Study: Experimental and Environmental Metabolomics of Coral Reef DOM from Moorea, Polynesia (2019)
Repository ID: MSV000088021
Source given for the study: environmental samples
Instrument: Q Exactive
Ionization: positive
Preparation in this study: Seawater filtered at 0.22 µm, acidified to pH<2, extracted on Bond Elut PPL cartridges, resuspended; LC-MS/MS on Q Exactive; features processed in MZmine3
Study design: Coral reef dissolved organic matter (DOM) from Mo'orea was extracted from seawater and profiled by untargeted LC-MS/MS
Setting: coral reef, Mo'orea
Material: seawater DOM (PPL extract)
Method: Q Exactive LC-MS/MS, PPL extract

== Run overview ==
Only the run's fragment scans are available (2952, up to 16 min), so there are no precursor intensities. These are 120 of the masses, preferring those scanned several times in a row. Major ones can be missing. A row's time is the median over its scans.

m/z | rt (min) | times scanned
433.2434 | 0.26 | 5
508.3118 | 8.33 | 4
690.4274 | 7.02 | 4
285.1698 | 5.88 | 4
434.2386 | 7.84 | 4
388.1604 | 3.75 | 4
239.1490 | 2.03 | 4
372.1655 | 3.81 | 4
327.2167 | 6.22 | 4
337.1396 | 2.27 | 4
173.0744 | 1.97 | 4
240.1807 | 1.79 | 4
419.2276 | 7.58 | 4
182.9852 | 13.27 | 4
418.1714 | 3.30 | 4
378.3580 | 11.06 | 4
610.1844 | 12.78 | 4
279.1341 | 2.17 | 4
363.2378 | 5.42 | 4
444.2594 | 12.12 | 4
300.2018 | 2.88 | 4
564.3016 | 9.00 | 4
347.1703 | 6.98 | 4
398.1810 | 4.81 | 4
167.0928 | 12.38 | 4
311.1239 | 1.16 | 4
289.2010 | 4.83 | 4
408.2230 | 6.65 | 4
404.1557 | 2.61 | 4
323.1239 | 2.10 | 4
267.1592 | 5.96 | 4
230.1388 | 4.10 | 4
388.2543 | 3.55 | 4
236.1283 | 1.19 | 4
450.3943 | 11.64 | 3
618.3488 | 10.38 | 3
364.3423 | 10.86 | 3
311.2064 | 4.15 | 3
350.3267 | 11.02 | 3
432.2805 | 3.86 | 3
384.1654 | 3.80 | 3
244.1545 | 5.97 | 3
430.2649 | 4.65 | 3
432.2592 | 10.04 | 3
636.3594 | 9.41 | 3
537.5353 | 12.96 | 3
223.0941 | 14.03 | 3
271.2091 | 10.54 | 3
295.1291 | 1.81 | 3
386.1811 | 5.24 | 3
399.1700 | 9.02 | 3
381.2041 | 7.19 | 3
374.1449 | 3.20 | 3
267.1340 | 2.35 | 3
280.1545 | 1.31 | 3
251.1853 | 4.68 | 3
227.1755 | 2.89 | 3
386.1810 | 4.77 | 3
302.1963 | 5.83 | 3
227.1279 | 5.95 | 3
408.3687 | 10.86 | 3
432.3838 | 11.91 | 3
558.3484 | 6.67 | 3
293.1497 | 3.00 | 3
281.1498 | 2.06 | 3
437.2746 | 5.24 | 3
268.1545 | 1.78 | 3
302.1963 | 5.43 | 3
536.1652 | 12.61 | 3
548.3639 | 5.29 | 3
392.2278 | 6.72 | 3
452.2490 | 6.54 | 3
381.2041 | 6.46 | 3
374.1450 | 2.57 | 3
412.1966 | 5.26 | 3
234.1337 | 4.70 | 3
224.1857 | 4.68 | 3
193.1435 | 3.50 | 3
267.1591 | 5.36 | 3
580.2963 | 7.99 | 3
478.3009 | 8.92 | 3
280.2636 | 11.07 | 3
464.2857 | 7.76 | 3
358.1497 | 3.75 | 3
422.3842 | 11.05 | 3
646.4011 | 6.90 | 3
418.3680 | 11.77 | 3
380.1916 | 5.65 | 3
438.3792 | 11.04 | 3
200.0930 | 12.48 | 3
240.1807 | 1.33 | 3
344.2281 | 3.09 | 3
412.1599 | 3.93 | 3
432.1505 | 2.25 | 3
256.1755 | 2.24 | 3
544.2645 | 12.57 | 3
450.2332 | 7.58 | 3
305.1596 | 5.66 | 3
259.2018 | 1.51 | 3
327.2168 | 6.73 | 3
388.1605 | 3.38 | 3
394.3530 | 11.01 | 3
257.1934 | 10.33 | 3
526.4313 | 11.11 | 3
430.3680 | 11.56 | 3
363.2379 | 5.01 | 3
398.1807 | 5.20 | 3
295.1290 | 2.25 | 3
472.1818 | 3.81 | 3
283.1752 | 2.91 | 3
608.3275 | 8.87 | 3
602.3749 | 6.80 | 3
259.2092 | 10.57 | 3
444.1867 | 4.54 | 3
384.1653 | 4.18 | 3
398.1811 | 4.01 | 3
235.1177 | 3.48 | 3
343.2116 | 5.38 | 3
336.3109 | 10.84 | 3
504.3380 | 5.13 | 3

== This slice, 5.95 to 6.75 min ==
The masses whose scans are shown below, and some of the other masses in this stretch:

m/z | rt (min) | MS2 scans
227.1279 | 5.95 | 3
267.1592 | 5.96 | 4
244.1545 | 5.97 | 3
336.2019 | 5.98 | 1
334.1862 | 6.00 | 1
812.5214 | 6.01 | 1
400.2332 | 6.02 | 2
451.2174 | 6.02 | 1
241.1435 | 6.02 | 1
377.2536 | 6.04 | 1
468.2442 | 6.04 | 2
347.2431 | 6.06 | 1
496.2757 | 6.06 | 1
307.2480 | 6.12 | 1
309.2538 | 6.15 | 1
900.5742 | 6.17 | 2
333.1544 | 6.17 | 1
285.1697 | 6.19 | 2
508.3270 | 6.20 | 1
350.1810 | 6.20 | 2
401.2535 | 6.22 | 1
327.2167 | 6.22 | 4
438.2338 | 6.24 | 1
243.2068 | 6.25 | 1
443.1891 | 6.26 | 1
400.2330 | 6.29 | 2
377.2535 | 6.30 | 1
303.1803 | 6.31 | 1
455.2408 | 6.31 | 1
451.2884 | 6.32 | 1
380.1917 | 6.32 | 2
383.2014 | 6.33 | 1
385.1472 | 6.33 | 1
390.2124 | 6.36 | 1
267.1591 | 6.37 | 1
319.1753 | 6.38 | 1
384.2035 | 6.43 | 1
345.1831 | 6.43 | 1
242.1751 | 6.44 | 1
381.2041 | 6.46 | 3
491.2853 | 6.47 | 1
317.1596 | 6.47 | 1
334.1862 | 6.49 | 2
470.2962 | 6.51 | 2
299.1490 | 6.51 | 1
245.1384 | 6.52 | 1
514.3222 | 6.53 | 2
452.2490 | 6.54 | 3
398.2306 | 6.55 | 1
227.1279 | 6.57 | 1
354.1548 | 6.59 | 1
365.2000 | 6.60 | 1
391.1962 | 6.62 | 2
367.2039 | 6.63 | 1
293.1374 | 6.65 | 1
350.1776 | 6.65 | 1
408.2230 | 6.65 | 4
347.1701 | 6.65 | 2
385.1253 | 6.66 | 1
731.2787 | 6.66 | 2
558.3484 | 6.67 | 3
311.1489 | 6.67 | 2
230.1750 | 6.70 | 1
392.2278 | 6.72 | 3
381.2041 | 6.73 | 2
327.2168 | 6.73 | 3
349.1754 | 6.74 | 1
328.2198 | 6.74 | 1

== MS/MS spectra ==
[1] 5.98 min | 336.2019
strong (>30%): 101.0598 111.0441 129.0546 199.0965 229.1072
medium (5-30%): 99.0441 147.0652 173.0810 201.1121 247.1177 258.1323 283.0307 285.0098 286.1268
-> Likely formula C15H26O7 ([M+NH4]+, ion C15H30NO7+).
Assigned peaks: 247.1177: C11H19O6+ (C4H11NO lost); 201.1121: C10H17O4+ (C5H13NO3 lost); 173.0810: C8H13O4+ (C7H17NO3 lost); 147.0652: C6H11O4+ (C9H19NO3 lost); 111.0441: C6H7O2+; 101.0598: C5H9O2+; 99.0441: C5H7O2+

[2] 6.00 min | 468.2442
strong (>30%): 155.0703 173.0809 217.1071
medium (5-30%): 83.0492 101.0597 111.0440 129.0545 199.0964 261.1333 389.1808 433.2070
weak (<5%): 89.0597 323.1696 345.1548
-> Likely formula C20H34O11 ([M+NH4]+, ion C20H38NO11+).
Candidates for C20H34O11 [M+NH4]+, with the chance of each: O=C(O)CCCCC(=O)OCCOCCOCCOCCOC(=O)CCCCC(=O)O, p=7%; O=C(CCCCC(=O)OCCOCCOC(=O)CCCCC(=O)OCCO)OCCO (in silico), p=5%; none of these, p=88%
Assigned peaks: 433.2070: C20H33O10+ (H2O + NH3 lost); 389.1808: C18H29O9+; 261.1333: C12H21O6+; 217.1071: C10H17O5+; 199.0964: C10H15O4+; 173.0809: C8H13O4+; 155.0703: C8H11O3+; 111.0440: C6H7O2+; 101.0597: C5H9O2+; 83.0492: C5H7O+

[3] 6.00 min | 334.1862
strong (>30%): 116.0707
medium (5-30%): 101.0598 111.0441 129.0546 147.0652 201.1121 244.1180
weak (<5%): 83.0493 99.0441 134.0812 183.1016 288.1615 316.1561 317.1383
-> Likely formula C15H27NO7 ([M+H]+, ion C15H28NO7+).
Assigned peaks: 244.1180: C11H18NO5+ (C4H10O2 lost); 201.1121: C10H17O4+ (C5H11NO3 lost); 147.0652: C6H11O4+ (C9H17NO3 lost); 134.0812: C5H12NO3+; 116.0707: C5H10NO2+; 111.0441: C6H7O2+; 101.0598: C5H9O2+

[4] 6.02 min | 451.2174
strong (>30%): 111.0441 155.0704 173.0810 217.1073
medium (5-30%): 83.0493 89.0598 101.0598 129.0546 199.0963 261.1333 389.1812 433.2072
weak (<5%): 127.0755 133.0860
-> Appears at about the same time as scan 2, and together they fit one molecule, C20H34O11, as [M+NH4]+ there and [M+H]+ here. That would make the ion C20H35O11+.
Assigned peaks: 433.2072: C20H33O10+ (H2O lost); 389.1812: C18H29O9+ (C2H6O2 lost); 261.1333: C12H21O6+ (C8H14O5 lost); 217.1073: C10H17O5+; 199.0963: C10H15O4+; 173.0810: C8H13O4+; 155.0704: C8H11O3+; 133.0860: C6H13O3+; 127.0755: C7H11O2+; 111.0441: C6H7O2+; 101.0598: C5H9O2+; 89.0598: C4H9O2+; 83.0493: C5H7O+

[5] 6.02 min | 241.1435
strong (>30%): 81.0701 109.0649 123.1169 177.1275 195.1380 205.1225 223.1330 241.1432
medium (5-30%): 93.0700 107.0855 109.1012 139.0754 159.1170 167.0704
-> Precursor loses H2O to 223.1330, 2 H2O to 205.1225, CH2O2 to 195.1380, CH2O2 + H2O to 177.1275. Fragments with one fitting formula: 167.0704 C9H11O3+, 139.0754 C8H11O2+, 123.1169 C9H15+, 109.1012 C8H13+, 109.0649 C7H9O+, 107.0855 C8H11+, 93.0700 C7H9+, 81.0701 C6H9+.

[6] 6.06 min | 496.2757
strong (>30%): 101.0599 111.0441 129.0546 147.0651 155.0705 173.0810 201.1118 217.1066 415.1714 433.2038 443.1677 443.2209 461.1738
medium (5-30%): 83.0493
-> The ion is C22H42NO11+. Likely class: Carboxylic acids and derivatives.
Assigned peaks: 217.1066: C10H17O5+; 201.1118: C10H17O4+; 173.0810: C8H13O4+; 155.0705: C8H11O3+; 147.0651: C6H11O4+; 111.0441: C6H7O2+; 101.0599: C5H9O2+; 83.0493: C5H7O+

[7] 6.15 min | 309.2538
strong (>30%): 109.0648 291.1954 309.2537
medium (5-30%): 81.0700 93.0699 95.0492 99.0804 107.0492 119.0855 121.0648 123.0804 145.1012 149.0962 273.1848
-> The ion is C18H33N2O2+. Another ion of the same compound would help confirm this.
Assigned peaks: 309.2537: C18H33N2O2+ precursor; 149.0962: C10H13O+ (C8H20N2O lost); 145.1012: C11H13+; 123.0804: C8H11O+ (C10H22N2O lost); 121.0648: C8H9O+ (C10H24N2O lost); 119.0855: C9H11+ (C9H22N2O2 lost); 109.0648: C7H9O+; 107.0492: C7H7O+; 99.0804: C6H11O+; 95.0492: C6H7O+; 93.0699: C7H9+; 81.0700: C6H9+

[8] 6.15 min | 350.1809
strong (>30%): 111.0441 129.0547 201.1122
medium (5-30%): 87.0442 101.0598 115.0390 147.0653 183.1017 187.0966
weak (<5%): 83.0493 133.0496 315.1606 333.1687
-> Likely formula C15H24O8 ([M+NH4]+, ion C15H28NO8+).
Assigned peaks: 201.1122: C10H17O4+ (C5H11NO4 lost); 187.0966: C9H15O4+ (C6H13NO4 lost); 183.1017: C10H15O3+ (C5H13NO5 lost); 147.0653: C6H11O4+; 133.0496: C5H9O4+; 115.0390: C5H7O3+; 111.0441: C6H7O2+; 101.0598: C5H9O2+; 87.0442: C4H7O2+

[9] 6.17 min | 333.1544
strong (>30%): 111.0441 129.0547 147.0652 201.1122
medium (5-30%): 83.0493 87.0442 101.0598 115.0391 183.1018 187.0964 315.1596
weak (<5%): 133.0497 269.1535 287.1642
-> Comes out with scan 8, and the two masses fit one molecule, C15H24O8, as [M+NH4]+ there and [M+H]+ here. So this ion is probably C15H25O8+.
Assigned peaks: 201.1122: C10H17O4+ (C5H8O4 lost); 187.0964: C9H15O4+ (C6H10O4 lost); 183.1018: C10H15O3+ (C5H10O5 lost); 147.0652: C6H11O4+ (C9H14O4 lost); 133.0497: C5H9O4+; 115.0391: C5H7O3+; 111.0441: C6H7O2+; 101.0598: C5H9O2+; 87.0442: C4H7O2+; 83.0493: C5H7O+

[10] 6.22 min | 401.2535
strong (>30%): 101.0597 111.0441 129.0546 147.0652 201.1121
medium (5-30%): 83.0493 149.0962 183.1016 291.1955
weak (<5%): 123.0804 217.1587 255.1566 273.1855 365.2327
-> The ion is C21H37O7+.
Assigned peaks: 291.1955: C18H27O3+; 201.1121: C10H17O4+; 183.1016: C10H15O3+; 149.0962: C10H13O+; 147.0652: C6H11O4+; 111.0441: C6H7O2+; 101.0597: C5H9O2+; 83.0493: C5H7O+

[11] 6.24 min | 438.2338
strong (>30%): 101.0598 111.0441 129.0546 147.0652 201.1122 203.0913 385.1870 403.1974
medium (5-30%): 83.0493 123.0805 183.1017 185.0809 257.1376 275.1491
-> Likely formula C19H32O10 ([M+NH4]+, ion C19H36NO10+).
Assigned peaks: 403.1974: C19H31O9+ (H2O + NH3 lost); 385.1870: C19H29O8+ (2 H2O + NH3 lost); 275.1491: C13H23O6+ (C6H13NO4 lost); 257.1376: C13H21O5+ (C6H15NO5 lost); 203.0913: C9H15O5+; 201.1122: C10H17O4+; 185.0809: C9H13O4+; 183.1017: C10H15O3+; 147.0652: C6H11O4+; 123.0805: C8H11O+; 111.0441: C6H7O2+; 101.0598: C5H9O2+; 83.0493: C5H7O+

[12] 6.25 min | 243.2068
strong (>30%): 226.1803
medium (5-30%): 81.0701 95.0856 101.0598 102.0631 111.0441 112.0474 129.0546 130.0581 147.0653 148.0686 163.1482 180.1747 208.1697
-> Likely formula C13H26N2O2 ([M+H]+, ion C13H27N2O2+).
Candidates for C13H26N2O2 [M+H]+, with the chance of each: tridecanediamide, NC(=O)CCCCCCCCCCCC(N)=O, p=39%; none of these, p=61%
Assigned peaks: 226.1803: C13H24NO2+ (NH3 lost); 208.1697: C13H22NO+ (H2O + NH3 lost); 180.1747: C12H22N+ (CH5NO2 lost); 163.1482: C12H19+; 111.0441: C6H7O2+; 101.0598: C5H9O2+ (C8H18N2 lost); 95.0856: C7H11+ (C6H16N2O2 lost); 81.0701: C6H9+ (C7H18N2O2 lost)

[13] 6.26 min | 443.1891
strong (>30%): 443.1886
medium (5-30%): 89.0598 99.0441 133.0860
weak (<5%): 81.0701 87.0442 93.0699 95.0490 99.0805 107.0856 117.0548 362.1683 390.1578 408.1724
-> Appears at about the same time as scan 11, and the two masses fit one molecule, C19H32O10, as [M+NH4]+ there and [M+Na]+ here. The ion is then C19H32NaO10+.
Assigned peaks: 443.1886: C19H32NaO10+ precursor; 133.0860: C6H13O3+; 117.0548: C5H9O3+; 107.0856: C8H11+; 99.0805: C6H11O+; 99.0441: C5H7O2+; 95.0490: C6H7O+; 93.0699: C7H9+; 89.0598: C4H9O2+; 87.0442: C4H7O2+; 81.0701: C6H9+

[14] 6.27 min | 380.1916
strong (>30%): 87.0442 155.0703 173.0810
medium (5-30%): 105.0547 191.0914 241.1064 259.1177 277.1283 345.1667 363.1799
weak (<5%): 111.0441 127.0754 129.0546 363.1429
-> [M+NH4]+ of C16H26O9, probably CC(O)CC(=O)OC(C)CC(=O)OC(C)CC(=O)OC(C)CC(=O)O.
Candidates for C16H26O9 [M+NH4]+, with the chance of each: CC(O)CC(=O)OC(C)CC(=O)OC(C)CC(=O)OC(C)CC(=O)O, p=71%; none of these, p=29%
Assigned peaks: 277.1283: C12H21O7+ (C4H9NO2 lost); 259.1177: C12H19O6+ (C4H11NO3 lost); 191.0914: C8H15O5+ (C8H15NO4 lost); 173.0810: C8H13O4+; 155.0703: C8H11O3+; 127.0754: C7H11O2+; 111.0441: C6H7O2+; 105.0547: C4H9O3+; 87.0442: C4H7O2+

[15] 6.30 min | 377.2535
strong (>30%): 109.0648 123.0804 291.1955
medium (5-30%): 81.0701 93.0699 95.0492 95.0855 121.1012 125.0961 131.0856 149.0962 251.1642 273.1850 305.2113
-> Likely formula C19H36O7 ([M+H]+, ion C19H37O7+).
Assigned peaks: 305.2113: C19H29O3+; 291.1955: C18H27O3+; 273.1850: C18H25O2+; 149.0962: C10H13O+; 131.0856: C10H11+; 125.0961: C8H13O+; 123.0804: C8H11O+; 121.1012: C9H13+; 109.0648: C7H9O+; 95.0855: C7H11+; 95.0492: C6H7O+; 93.0699: C7H9+; 81.0701: C6H9+

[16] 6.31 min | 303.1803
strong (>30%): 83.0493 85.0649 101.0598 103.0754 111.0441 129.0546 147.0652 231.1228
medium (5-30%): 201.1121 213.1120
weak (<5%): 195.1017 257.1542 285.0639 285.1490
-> Likely formula C15H26O6 ([M+H]+, ion C15H27O6+).
Assigned peaks: 231.1228: C11H19O5+ (C4H8O lost); 213.1120: C11H17O4+ (C4H10O2 lost); 201.1121: C10H17O4+ (C5H10O2 lost); 147.0652: C6H11O4+ (C9H16O2 lost); 111.0441: C6H7O2+ (C9H20O4 lost); 103.0754: C5H11O2+; 101.0598: C5H9O2+; 85.0649: C5H9O+; 83.0493: C5H7O+

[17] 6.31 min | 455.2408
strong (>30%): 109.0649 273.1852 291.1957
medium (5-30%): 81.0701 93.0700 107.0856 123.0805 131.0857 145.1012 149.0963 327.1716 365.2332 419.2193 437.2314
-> Formula candidates: C20H40O9P+ 0.81; C25H36NaO6+ 0.16. If right, neutral C20H39O9P, [M+H]+. Assuming C20H40O9P+: fragments: 419.2193 C20H36O7P+, 327.1716 C17H28O4P+, 291.1957 C18H27O3+, 273.1852 C18H25O2+, 149.0963 C10H13O+, 145.1012 C11H13+, 131.0857 C10H11+, 123.0805 C8H11O+, 109.0649 C7H9O+, 107.0856 C8H11+, 93.0700 C7H9+, 81.0701 C6H9+. Precursor loses H2O to 437.2314, 2 H2O to 419.2193.

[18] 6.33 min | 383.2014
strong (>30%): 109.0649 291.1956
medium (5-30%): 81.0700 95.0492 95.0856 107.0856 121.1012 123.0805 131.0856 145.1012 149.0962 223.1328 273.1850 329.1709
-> Formula candidates: C24H28FO3+ 0.49. Precursor loses 3 H2O to 329.1709. Fragments with one fitting formula: 149.0962 C10H13O+, 145.1012 C11H13+, 131.0856 C10H11+, 123.0805 C8H11O+, 121.1012 C9H13+, 109.0649 C7H9O+, 107.0856 C8H11+, 95.0856 C7H11+, 95.0492 C6H7O+, 81.0700 C6H9+.

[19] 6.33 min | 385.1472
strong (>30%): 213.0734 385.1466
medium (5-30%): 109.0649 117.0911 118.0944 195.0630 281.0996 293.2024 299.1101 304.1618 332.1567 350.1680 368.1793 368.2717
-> Appears at about the same time as scan 14, and the two masses fit one molecule, C16H26O9, as [M+NH4]+ there and [M+Na]+ here. That would make the ion C16H26NaO9+.
Candidates for C16H26O9 [M+Na]+, with the chance of each: CC(O)CC(=O)OC(C)CC(=O)OC(C)CC(=O)OC(C)CC(=O)O, p=46%; CCC(O)C(=O)OC(CC)C(=O)OC(CC)C(=O)OC(CC)C(=O)O, p=4%; none of these, p=50%
Assigned peaks: 385.1466: C16H26NaO9+ precursor; 299.1101: C12H20NaO7+ (C4H6O2 lost); 281.0996: C12H18NaO6+ (C4H8O3 lost); 213.0734: C8H14NaO5+ (C8H12O4 lost); 195.0630: C8H12NaO4+ (C8H14O5 lost); 117.0911: C6H13O2+; 109.0649: C7H9O+

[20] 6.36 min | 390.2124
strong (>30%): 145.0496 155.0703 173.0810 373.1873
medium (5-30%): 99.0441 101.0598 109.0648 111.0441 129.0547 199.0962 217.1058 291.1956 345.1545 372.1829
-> Likely formula C18H28O8 ([M+NH4]+, ion C18H32NO8+).
Assigned peaks: 345.1545: C16H25O8+ (C2H7N lost); 199.0962: C10H15O4+ (C8H17NO4 lost); 173.0810: C8H13O4+; 155.0703: C8H11O3+; 145.0496: C6H9O4+; 111.0441: C6H7O2+; 109.0648: C7H9O+; 101.0598: C5H9O2+; 99.0441: C5H7O2+

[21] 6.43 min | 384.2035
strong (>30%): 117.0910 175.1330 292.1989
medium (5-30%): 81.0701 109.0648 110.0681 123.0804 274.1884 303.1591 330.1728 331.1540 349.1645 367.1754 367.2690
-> Precursor loses 3 H2O to 330.1728. Fragments with one fitting formula: 123.0804 C8H11O+, 117.0910 C6H13O2+, 109.0648 C7H9O+, 81.0701 C6H9+.

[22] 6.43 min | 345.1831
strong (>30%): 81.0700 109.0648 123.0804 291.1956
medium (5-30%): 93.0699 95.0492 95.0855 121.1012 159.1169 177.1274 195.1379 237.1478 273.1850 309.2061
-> Precursor loses HCl to 309.2061. Fragments with one fitting formula: 159.1169 C12H15+, 123.0804 C8H11O+, 121.1012 C9H13+, 109.0648 C7H9O+, 95.0855 C7H11+, 95.0492 C6H7O+, 93.0699 C7H9+, 81.0700 C6H9+.

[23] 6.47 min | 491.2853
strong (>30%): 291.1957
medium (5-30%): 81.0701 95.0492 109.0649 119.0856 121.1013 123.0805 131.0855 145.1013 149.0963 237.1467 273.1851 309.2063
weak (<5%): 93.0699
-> Fragments with one fitting formula: 149.0963 C10H13O+, 145.1013 C11H13+, 131.0855 C10H11+, 123.0805 C8H11O+, 121.1013 C9H13+, 119.0856 C9H11+, 109.0649 C7H9O+, 95.0492 C6H7O+, 81.0701 C6H9+.

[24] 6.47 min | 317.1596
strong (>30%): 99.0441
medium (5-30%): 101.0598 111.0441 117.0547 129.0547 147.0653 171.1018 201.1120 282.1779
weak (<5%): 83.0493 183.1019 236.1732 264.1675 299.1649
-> The ion is C15H25O7+.
Assigned peaks: 201.1120: C10H17O4+ (C5H8O3 lost); 171.1018: C9H15O3+ (C6H10O4 lost); 147.0653: C6H11O4+ (C9H14O3 lost); 117.0547: C5H9O3+; 111.0441: C6H7O2+; 101.0598: C5H9O2+; 99.0441: C5H7O2+

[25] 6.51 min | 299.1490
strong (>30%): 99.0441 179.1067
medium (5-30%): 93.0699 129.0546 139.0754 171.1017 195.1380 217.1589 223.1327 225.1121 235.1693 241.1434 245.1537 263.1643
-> Best ion formula, uncertain: C15H23O6+.
Assigned peaks: 241.1434: C13H21O4+ (C2H2O2 lost); 225.1121: C12H17O4+ (C3H6O2 lost); 223.1327: C13H19O3+ (C2H4O3 lost); 195.1380: C12H19O2+ (C3H4O4 lost); 179.1067: C11H15O2+ (C4H8O4 lost); 171.1017: C9H15O3+ (C6H8O3 lost); 139.0754: C8H11O2+ (C7H12O4 lost); 99.0441: C5H7O2+; 93.0699: C7H9+

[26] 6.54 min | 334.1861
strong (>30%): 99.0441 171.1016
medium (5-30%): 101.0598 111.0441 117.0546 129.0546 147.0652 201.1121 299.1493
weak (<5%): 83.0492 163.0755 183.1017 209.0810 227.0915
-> Likely formula C15H24O7 ([M+NH4]+, ion C15H28NO7+).
Assigned peaks: 299.1493: C15H23O6+ (H2O + NH3 lost); 201.1121: C10H17O4+ (C5H11NO3 lost); 171.1016: C9H15O3+ (C6H13NO4 lost); 147.0652: C6H11O4+ (C9H17NO3 lost); 117.0546: C5H9O3+; 111.0441: C6H7O2+; 101.0598: C5H9O2+; 99.0441: C5H7O2+

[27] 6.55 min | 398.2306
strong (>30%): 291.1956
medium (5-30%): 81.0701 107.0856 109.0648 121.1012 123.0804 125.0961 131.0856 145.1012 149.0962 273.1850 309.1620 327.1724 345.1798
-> Best ion formula, uncertain: C18H37ClNO6+.
Assigned peaks: 327.1724: C18H28ClO3+; 309.1620: C18H26ClO2+; 149.0962: C10H13O+; 145.1012: C11H13+; 131.0856: C10H11+; 125.0961: C8H13O+; 123.0804: C8H11O+; 121.1012: C9H13+; 109.0648: C7H9O+; 107.0856: C8H11+; 81.0701: C6H9+

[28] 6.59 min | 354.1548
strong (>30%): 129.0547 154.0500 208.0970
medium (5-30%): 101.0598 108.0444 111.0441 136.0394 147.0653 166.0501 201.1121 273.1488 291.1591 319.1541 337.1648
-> The ion is C17H24NO7+.
Assigned peaks: 208.0970: C11H14NO3+ (C6H10O4 lost); 201.1121: C10H17O4+ (C7H7NO3 lost); 166.0501: C8H8NO3+ (C9H16O4 lost); 154.0500: C7H8NO3+; 147.0653: C6H11O4+; 136.0394: C7H6NO2+; 111.0441: C6H7O2+; 108.0444: C6H6NO+; 101.0598: C5H9O2+

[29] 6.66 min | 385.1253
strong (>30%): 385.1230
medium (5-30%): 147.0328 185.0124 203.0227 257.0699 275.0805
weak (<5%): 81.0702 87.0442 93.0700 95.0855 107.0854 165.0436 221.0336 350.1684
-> Fragments with one fitting formula: 107.0854 C8H11+, 95.0855 C7H11+, 93.0700 C7H9+, 87.0442 C4H7O2+, 81.0702 C6H9+.

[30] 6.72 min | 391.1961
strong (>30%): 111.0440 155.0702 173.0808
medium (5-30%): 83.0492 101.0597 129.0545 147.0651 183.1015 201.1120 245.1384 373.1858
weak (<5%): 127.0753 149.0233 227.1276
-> Likely formula C18H30O9 ([M+H]+, ion C18H31O9+).
Assigned peaks: 373.1858: C18H29O8+ (H2O lost); 245.1384: C12H21O5+ (C6H10O4 lost); 227.1276: C12H19O4+ (C6H12O5 lost); 201.1120: C10H17O4+ (C8H14O5 lost); 183.1015: C10H15O3+; 173.0808: C8H13O4+; 155.0702: C8H11O3+; 147.0651: C6H11O4+; 111.0440: C6H7O2+; 101.0597: C5H9O2+; 83.0492: C5H7O+

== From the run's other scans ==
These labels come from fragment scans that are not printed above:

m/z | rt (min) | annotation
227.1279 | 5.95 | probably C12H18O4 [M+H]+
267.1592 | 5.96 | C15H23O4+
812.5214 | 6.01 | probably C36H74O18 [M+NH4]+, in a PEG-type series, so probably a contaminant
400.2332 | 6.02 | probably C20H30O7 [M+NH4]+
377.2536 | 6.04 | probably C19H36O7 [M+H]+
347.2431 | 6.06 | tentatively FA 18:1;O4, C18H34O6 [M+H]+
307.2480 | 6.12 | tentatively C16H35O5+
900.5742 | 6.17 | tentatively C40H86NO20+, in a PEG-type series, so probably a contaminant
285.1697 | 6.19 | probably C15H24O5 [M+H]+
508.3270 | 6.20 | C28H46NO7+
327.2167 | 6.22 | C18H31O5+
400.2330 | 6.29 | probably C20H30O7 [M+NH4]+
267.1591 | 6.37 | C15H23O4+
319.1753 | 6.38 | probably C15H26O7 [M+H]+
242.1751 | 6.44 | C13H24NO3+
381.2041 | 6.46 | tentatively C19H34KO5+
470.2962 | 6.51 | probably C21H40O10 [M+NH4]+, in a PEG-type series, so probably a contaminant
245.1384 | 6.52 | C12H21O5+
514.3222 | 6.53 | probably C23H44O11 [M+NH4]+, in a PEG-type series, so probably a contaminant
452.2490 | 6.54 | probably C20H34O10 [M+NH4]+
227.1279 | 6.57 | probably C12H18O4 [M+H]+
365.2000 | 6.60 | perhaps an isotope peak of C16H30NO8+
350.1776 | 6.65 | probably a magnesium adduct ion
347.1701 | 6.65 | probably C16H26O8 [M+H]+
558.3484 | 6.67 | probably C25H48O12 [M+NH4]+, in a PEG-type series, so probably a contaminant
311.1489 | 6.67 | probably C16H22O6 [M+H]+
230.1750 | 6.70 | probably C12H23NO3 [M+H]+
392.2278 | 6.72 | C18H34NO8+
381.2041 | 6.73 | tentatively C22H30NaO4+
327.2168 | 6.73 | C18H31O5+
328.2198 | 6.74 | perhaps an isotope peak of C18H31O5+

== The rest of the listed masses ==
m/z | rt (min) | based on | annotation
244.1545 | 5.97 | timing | probably [M+NH4]+ of the molecule that gives 227.1279 (C12H18O4)
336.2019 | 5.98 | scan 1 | probably C15H26O7 [M+NH4]+
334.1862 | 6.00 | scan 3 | probably C15H27NO7 [M+H]+
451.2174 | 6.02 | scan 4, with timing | probably [M+H]+ of the molecule that gives 468.2442 (C20H34O11)
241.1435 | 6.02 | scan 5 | no label
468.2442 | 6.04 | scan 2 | probably C20H34O11 [M+NH4]+
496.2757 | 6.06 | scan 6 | C22H42NO11+
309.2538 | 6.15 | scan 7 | probably C18H33N2O2+
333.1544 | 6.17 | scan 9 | probably C15H24O8 [M+H]+
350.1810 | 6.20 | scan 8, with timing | probably [M+NH4]+ of the molecule that gives 333.1544 (C15H24O8)
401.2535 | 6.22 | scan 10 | C21H37O7+
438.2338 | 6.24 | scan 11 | probably C19H32O10 [M+NH4]+
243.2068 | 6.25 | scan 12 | probably C13H26N2O2 [M+H]+
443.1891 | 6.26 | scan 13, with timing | probably [M+Na]+ of the molecule that gives 438.2338 (C19H32O10)
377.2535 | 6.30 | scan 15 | probably C19H36O7 [M+H]+
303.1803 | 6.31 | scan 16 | probably C15H26O6 [M+H]+
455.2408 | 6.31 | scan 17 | no label
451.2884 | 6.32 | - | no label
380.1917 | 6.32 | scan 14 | likely CC(O)CC(=O)OC(C)CC(=O)OC(C)CC(=O)OC(C)CC(=O)O, C16H26O9 [M+NH4]+
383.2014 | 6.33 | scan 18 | no label
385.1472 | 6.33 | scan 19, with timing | probably [M+Na]+ of the molecule that gives 380.1917 (C16H26O9)
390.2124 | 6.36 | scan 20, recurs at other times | probably C18H28O8 [M+NH4]+ (perhaps background, or a peak's tail)
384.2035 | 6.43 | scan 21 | no label
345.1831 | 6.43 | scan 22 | no label
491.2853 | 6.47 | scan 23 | no label
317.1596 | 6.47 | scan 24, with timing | probably [M+H]+ of the molecule that gives 334.1862 (C15H24O7)
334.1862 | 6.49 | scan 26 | probably C15H24O7 [M+NH4]+
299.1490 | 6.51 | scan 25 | tentatively C15H23O6+
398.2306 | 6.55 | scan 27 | tentatively C18H37ClNO6+
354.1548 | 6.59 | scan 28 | C17H24NO7+
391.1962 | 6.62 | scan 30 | probably C18H30O9 [M+H]+
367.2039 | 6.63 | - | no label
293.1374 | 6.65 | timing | probably [M+H-H2O]+ of the molecule that gives 311.1489 (C16H22O6)
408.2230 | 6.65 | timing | probably [M+NH4]+ of the molecule that gives 391.1962 (C18H30O9)
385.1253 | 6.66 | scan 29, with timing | probably [M+K]+ of the molecule that gives 347.1701 (C16H26O8)
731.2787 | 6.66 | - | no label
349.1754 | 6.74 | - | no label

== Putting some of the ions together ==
- At 5.95 min, 2 masses probably come from one molecule, C12H18O4: 227.1279 [M+H]+ and 244.1545 [M+NH4]+.
- At 6.04 min, 2 masses probably come from one molecule, C20H34O11: 468.2442 [M+NH4]+ and 451.2174 [M+H]+.
- At 6.17 min, 2 masses probably come from one molecule, C15H24O8: 333.1544 [M+H]+ and 350.1810 [M+NH4]+.
- At 6.24 min, 2 masses probably come from one molecule, C19H32O10: 438.2338 [M+NH4]+ and 443.1891 [M+Na]+.
- At 6.32 min, 2 masses probably come from one molecule, likely CC(O)CC(=O)OC(C)CC(=O)OC(C)CC(=O)OC(C)CC(=O)O (C16H26O9): 380.1917 [M+NH4]+ and 385.1472 [M+Na]+.
- At 6.49 min, 2 masses probably come from one molecule, C15H24O7: 334.1862 [M+NH4]+ and 317.1596 [M+H]+.
- At 6.62 min, 2 masses probably come from one molecule, C18H30O9: 391.1962 [M+H]+ and 408.2230 [M+NH4]+.
- At 6.65 min, 2 masses probably come from one molecule, C16H26O8: 347.1701 [M+H]+ and 385.1253 [M+K]+.
- At 6.67 min, 2 masses probably come from one molecule, C16H22O6: 311.1489 [M+H]+ and 293.1374 [M+H-H2O]+.